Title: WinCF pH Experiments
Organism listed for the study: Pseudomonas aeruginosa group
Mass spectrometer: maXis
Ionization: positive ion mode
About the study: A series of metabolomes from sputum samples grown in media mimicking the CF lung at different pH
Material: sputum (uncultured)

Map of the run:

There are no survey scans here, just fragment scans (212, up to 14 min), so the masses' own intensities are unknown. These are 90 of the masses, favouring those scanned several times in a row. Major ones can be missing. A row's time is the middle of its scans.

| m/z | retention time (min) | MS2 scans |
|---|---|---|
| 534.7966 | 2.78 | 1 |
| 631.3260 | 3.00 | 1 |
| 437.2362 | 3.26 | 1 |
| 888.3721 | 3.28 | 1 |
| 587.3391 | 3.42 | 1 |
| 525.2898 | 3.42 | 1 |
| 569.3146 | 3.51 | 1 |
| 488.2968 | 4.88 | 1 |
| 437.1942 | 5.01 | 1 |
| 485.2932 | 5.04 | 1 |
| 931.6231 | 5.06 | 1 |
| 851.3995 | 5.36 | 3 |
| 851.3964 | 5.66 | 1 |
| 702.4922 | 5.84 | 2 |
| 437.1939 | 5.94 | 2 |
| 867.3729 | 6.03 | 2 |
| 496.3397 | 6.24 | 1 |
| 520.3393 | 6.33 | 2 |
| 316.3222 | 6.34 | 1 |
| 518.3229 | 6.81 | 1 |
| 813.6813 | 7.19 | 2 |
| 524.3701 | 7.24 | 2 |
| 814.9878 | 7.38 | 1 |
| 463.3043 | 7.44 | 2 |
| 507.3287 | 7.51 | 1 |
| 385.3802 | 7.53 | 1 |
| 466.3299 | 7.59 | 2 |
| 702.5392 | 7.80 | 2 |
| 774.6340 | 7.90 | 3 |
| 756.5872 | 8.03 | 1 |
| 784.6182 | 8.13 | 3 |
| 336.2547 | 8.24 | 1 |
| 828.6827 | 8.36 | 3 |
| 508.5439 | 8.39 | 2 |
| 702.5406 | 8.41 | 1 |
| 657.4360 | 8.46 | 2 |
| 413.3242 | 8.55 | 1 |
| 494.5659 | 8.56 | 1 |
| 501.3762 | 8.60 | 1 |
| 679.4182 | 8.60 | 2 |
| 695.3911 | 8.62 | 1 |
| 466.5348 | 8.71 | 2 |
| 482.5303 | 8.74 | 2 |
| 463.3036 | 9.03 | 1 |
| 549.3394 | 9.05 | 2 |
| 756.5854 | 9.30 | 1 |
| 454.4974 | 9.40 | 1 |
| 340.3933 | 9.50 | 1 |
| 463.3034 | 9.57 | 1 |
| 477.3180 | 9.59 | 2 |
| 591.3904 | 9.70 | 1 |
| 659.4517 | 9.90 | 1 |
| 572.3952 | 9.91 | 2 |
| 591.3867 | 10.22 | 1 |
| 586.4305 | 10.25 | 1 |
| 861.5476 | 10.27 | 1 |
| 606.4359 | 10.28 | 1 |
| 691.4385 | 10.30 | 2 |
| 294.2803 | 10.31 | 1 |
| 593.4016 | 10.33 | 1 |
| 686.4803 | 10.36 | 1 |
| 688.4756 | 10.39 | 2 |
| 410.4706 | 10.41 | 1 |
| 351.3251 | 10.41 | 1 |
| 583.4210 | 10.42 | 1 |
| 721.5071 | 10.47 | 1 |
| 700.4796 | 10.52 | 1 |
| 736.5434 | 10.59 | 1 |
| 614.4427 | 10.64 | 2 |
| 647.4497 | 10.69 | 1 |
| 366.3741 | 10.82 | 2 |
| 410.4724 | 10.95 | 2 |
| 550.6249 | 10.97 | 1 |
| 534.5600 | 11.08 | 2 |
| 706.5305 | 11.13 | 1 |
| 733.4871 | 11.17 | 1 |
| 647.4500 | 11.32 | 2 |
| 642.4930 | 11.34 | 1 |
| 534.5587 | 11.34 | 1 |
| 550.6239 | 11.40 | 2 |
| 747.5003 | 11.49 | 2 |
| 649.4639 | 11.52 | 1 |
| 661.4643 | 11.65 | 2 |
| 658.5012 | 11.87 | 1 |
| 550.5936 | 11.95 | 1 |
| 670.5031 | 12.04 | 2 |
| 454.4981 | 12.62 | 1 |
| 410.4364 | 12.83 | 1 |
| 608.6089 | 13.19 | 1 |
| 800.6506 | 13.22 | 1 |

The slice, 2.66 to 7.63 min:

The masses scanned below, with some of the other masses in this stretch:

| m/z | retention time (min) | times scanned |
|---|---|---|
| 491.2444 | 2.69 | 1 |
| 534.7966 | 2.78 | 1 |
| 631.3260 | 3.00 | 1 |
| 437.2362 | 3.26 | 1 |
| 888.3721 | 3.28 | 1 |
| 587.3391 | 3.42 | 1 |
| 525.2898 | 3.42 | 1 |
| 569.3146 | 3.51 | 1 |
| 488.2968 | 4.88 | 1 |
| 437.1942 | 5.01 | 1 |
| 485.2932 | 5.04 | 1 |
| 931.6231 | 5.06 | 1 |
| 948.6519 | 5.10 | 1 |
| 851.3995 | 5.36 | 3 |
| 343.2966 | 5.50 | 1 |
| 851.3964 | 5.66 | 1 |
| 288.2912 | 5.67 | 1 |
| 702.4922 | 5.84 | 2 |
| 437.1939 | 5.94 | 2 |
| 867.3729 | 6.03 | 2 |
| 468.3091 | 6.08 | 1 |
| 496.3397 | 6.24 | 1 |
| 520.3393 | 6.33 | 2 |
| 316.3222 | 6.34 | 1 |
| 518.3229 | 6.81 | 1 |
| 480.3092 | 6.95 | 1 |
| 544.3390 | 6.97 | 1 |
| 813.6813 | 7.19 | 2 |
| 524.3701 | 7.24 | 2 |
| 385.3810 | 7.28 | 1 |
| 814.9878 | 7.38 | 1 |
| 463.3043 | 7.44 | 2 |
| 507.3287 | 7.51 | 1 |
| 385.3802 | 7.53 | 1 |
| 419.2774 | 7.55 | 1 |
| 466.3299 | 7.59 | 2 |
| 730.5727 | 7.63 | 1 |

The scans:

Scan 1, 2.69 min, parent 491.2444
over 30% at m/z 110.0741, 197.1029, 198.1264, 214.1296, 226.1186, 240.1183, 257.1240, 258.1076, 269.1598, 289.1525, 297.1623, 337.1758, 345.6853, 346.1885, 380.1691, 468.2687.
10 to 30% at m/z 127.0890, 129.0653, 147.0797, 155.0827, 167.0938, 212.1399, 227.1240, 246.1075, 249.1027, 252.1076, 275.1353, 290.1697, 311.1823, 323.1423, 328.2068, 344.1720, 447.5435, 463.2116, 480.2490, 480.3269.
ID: Mass differences fit C2H4 to 463.2116, C6H12O6 to 311.1823. Low-mass fragments fit 129.0653 C5H9N2O2+. No formula scored well. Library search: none.

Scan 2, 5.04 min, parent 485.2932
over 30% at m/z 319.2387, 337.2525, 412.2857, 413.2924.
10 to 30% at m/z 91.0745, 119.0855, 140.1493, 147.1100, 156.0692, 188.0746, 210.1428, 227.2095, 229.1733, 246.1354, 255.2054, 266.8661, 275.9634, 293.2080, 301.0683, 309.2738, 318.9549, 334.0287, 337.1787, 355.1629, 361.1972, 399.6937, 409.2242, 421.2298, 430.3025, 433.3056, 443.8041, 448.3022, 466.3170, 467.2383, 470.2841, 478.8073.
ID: Low-mass fragments fit 119.0855 C9H11+, 91.0745 C4H11O2+. No formula scored well. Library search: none.

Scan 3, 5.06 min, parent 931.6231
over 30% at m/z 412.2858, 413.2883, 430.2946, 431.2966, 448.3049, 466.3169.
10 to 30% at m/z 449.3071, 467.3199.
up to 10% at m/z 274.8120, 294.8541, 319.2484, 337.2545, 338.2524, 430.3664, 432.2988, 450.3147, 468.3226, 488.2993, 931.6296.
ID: Composition C52H87N2O12+; not identified further. (p = 1.00).
Assigned peaks: m/z 338.2524 C16H36NO6+; m/z 412.2858 C26H38NO3+; m/z 430.2946 C26H40NO4+; m/z 448.3049 C26H42NO5+; m/z 466.3169 C26H44NO6+; m/z 488.2993 C28H42NO6+; m/z 931.6296 precursor

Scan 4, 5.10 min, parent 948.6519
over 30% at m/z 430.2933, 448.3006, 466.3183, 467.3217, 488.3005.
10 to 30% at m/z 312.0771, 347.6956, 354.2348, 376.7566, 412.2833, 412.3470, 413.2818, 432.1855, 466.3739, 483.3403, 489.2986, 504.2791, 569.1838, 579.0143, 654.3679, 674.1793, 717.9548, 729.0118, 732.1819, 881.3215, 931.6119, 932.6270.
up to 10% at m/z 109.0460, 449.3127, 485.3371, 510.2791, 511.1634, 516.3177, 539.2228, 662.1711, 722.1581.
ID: Composition C52H90N3O12+; not identified further. This ion alone may not settle the call. (p = 0.98).
Assigned peaks: m/z 312.0771 C19H10N3O2+; m/z 412.2833 C26H38NO3+; m/z 412.3470 C27H44N2O+•; m/z 432.1855 C19H30NO10+; m/z 466.3739 C24H52NO7+; m/z 483.3403 C26H47N2O6+; m/z 485.3371 C29H45N2O4+; m/z 488.3005 C28H42NO6+; m/z 516.3177 C26H46NO9+; m/z 539.2228 C25H35N2O11+; m/z 654.3679 C33H54N2O11+•; m/z 932.6270 C52H88N2O12+•

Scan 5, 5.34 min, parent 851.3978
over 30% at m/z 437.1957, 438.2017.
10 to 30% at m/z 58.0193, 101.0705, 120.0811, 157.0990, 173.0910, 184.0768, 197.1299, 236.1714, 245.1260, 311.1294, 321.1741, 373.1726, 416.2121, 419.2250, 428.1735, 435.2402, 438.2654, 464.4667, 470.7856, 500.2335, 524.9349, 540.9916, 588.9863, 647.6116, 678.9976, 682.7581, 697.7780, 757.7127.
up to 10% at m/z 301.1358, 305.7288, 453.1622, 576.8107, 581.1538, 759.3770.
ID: Low-mass fragments fit 120.0811 C8H10N+, 101.0705 C4H9N2O+. No formula scored well. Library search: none.

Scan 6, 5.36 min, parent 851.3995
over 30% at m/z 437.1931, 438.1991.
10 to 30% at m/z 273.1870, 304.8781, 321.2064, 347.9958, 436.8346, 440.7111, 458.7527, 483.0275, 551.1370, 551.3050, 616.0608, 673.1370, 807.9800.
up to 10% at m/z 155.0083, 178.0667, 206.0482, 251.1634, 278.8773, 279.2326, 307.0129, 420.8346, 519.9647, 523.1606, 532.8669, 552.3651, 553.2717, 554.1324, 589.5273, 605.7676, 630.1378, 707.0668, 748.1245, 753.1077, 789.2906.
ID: Best ion formula, uncertain: C48H60NaO12+. This scan alone may not settle the call. (p = 0.74).
Assigned peaks: m/z 251.1634 C15H23O3+; m/z 279.2326 C18H31O2+; m/z 321.2064 C19H29O4+; m/z 523.1606 C28H27O10+; m/z 553.2717 C37H38NaO3+

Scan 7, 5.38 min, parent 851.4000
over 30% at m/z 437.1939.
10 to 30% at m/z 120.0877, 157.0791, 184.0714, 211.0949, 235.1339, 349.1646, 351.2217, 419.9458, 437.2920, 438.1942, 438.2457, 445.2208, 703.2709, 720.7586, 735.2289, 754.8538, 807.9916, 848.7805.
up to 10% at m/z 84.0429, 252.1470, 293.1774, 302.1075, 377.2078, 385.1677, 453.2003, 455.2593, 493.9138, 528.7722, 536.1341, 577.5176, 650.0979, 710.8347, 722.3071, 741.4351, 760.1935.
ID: Best ion formula, uncertain: C48H60NaO12+. This scan alone may not settle the call. (p = 0.71).
Assigned peaks: m/z 235.1339 C14H19O3+; m/z 349.1646 C19H25O6+; m/z 377.2078 C23H30NaO3+; m/z 385.1677 C15H29O11+; m/z 437.2920 C25H41O6+; m/z 438.1942 C31H27NaO+•; m/z 453.2003 C28H30NaO4+

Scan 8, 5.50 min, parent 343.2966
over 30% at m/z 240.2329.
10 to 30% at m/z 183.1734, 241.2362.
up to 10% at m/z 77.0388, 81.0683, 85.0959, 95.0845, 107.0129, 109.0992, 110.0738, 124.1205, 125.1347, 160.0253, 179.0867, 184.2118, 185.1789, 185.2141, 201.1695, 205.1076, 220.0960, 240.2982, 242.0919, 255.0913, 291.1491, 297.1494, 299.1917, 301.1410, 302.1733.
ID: Composition C19H39N2O3+; not identified further. (p = 0.97).
Assigned peaks: m/z 95.0845 C7H11+; m/z 183.1734 C12H23O+; m/z 240.2329 C15H30NO+

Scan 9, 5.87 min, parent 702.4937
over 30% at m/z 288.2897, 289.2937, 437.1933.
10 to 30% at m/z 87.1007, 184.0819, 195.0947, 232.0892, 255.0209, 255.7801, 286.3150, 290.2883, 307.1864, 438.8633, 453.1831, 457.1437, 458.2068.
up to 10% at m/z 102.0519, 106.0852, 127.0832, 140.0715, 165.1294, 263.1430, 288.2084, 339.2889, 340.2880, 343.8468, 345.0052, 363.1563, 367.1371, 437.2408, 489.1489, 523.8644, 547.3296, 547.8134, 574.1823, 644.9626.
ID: Low-mass fragments fit 140.0715 C7H10NO2+, 106.0852 C4H12NO2+. No formula scored well. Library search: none.

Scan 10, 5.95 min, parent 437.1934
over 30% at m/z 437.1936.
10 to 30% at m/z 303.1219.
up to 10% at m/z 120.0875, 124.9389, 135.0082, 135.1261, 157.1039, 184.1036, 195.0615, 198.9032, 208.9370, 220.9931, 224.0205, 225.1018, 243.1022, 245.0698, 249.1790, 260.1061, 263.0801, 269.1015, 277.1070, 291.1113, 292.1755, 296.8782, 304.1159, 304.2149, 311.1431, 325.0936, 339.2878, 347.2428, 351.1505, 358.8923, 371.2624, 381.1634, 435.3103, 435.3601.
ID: Best ion formula, uncertain: C24H30NaO6+. This scan alone may not settle the call.

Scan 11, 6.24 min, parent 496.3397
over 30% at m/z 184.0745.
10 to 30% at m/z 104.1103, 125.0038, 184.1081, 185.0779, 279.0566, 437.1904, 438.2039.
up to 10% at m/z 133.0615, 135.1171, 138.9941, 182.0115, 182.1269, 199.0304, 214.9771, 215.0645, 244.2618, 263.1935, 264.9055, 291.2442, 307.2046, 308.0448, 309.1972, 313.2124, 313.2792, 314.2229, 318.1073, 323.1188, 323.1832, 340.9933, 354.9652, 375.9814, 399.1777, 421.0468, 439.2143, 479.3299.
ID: Composition C24H51NO7P+; not identified further. (p = 0.97).
Assigned peaks: m/z 135.1171 C10H15+; m/z 244.2618 C15H34NO+; m/z 307.2046 C15H32O4P+; m/z 313.2124 C14H34O5P+

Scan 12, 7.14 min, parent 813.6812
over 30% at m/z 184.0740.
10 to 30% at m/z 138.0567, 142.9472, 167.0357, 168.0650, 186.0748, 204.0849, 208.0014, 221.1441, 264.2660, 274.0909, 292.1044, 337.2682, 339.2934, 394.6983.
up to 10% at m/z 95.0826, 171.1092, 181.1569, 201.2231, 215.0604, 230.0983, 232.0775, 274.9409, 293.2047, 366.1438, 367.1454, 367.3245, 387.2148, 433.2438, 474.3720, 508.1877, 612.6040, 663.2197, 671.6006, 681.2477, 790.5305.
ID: sphingomyelin; SM 42:2;O2; C47H93N2O6P; [M+H]+. Sum composition; the individual chains are not resolved.
Assigned peaks: m/z 168.0650 C8H10NO3+; m/z 184.0740 C5H15NO4P+; m/z 433.2438 C20H38N2O6P+; m/z 474.3720 C26H53NO4P+

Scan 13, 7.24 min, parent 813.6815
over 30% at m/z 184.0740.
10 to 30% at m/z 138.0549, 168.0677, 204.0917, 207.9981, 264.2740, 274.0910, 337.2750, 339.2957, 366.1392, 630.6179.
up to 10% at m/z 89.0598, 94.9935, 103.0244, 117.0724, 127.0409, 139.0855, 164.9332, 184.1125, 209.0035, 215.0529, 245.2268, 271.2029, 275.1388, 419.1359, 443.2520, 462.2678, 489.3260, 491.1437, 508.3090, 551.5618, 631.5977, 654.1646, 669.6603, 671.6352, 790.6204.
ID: [M+H]+ of SM 42:2;O2, C47H93N2O6P (rule-based lipid annotation). Sum composition; the individual chains are not resolved.
Assigned peaks: m/z 138.0549 C7H8NO2+; m/z 139.0855 C7H11N2O+; m/z 168.0677 C11H8N2+•; m/z 184.0740 C5H15NO4P+; m/z 184.1125 C13H14N+; m/z 245.2268 C18H29+; m/z 271.2029 C14H27N2O3+; m/z 630.6179 C42H80NO2+

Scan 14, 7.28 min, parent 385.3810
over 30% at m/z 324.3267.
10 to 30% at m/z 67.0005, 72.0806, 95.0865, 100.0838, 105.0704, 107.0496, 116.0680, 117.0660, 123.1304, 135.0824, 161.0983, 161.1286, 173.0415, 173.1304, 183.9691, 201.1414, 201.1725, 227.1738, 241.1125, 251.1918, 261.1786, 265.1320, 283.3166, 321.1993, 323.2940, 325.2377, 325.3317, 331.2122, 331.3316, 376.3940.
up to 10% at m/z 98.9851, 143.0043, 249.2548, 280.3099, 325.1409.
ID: Low-mass fragments fit 107.0496 C7H7O+, 105.0704 C8H9+, 72.0806 C4H10N+. No formula scored well. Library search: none.

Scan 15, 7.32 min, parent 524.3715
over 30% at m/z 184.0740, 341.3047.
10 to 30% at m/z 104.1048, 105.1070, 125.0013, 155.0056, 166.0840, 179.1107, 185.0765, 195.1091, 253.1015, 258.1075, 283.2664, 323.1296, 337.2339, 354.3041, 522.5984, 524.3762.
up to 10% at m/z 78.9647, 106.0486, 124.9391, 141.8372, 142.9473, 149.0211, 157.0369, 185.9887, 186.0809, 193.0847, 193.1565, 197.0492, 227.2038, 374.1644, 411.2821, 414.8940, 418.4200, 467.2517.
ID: Composition C26H55NO7P+; not identified further. (p = 1.00).
Assigned peaks: m/z 184.0740 C5H15NO4P+; m/z 193.0847 C11H13O3+; m/z 341.3047 C21H41O3+; m/z 524.3762 precursor

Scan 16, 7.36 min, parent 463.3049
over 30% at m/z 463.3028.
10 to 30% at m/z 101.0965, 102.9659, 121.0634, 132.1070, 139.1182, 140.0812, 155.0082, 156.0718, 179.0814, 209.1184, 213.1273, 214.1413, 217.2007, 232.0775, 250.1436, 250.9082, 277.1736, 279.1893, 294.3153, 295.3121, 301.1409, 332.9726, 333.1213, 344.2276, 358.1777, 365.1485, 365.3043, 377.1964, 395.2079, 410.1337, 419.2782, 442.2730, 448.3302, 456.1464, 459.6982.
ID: Best ion formula, uncertain: C27H43O6+. Some main peaks are unassigned, so the spectrum may be mixed.

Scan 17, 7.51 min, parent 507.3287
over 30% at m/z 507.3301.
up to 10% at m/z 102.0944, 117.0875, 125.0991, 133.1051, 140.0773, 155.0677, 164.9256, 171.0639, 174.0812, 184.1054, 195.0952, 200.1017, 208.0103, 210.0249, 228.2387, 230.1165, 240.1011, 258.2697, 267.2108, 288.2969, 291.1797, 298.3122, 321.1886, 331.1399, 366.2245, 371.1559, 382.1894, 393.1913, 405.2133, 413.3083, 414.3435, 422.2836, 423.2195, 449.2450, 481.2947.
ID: Best ion formula, uncertain: C27H48NaO7+. This ion alone may not settle the call.

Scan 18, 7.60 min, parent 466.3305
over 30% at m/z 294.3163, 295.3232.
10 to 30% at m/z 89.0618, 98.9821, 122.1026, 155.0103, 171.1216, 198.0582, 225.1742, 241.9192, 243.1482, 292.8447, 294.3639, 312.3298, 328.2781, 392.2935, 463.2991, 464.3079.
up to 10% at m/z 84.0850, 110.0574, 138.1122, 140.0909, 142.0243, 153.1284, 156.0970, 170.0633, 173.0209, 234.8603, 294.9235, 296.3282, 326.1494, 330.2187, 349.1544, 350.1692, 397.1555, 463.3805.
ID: Tentatively the lipid LPE O-18:1 (C23H48NO6P, [M+H]+).

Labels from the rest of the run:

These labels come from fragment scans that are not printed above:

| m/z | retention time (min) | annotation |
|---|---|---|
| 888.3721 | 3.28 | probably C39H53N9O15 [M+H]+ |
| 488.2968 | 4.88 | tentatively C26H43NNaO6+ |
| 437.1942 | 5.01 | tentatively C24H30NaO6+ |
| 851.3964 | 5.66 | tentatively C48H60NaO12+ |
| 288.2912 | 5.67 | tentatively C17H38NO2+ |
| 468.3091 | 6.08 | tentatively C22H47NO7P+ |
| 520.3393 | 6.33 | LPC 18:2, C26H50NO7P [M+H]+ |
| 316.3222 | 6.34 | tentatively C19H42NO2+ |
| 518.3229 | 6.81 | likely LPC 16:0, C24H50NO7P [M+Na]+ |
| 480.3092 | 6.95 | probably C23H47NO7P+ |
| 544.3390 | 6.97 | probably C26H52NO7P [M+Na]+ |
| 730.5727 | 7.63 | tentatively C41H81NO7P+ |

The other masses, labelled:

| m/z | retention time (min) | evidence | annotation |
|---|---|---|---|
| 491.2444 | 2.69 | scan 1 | unlabelled |
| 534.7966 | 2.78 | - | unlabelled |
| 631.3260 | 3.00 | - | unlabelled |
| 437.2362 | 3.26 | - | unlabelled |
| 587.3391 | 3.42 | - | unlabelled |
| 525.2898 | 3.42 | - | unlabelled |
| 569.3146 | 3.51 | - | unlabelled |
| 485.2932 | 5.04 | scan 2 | unlabelled |
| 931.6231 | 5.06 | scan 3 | C52H87N2O12+ |
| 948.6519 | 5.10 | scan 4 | probably C52H90N3O12+ |
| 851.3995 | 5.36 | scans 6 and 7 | tentatively C48H60NaO12+ |
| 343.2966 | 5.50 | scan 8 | C19H39N2O3+ |
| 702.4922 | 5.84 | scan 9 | unlabelled |
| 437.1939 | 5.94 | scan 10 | tentatively C24H30NaO6+ |
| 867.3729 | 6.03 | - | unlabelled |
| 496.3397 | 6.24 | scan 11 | C24H51NO7P+ |
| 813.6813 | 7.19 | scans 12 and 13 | SM 42:2;O2, C47H93N2O6P [M+H]+ |
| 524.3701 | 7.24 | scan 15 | C26H55NO7P+ |
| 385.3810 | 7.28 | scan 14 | unlabelled |
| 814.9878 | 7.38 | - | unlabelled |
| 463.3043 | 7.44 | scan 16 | tentatively C27H43O6+ (the spectrum may be mixed) |
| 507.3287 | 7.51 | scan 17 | tentatively C27H48NaO7+ |
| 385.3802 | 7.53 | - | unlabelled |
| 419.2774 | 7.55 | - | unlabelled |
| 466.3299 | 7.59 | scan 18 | tentatively LPE O-18:1, C23H48NO6P [M+H]+ |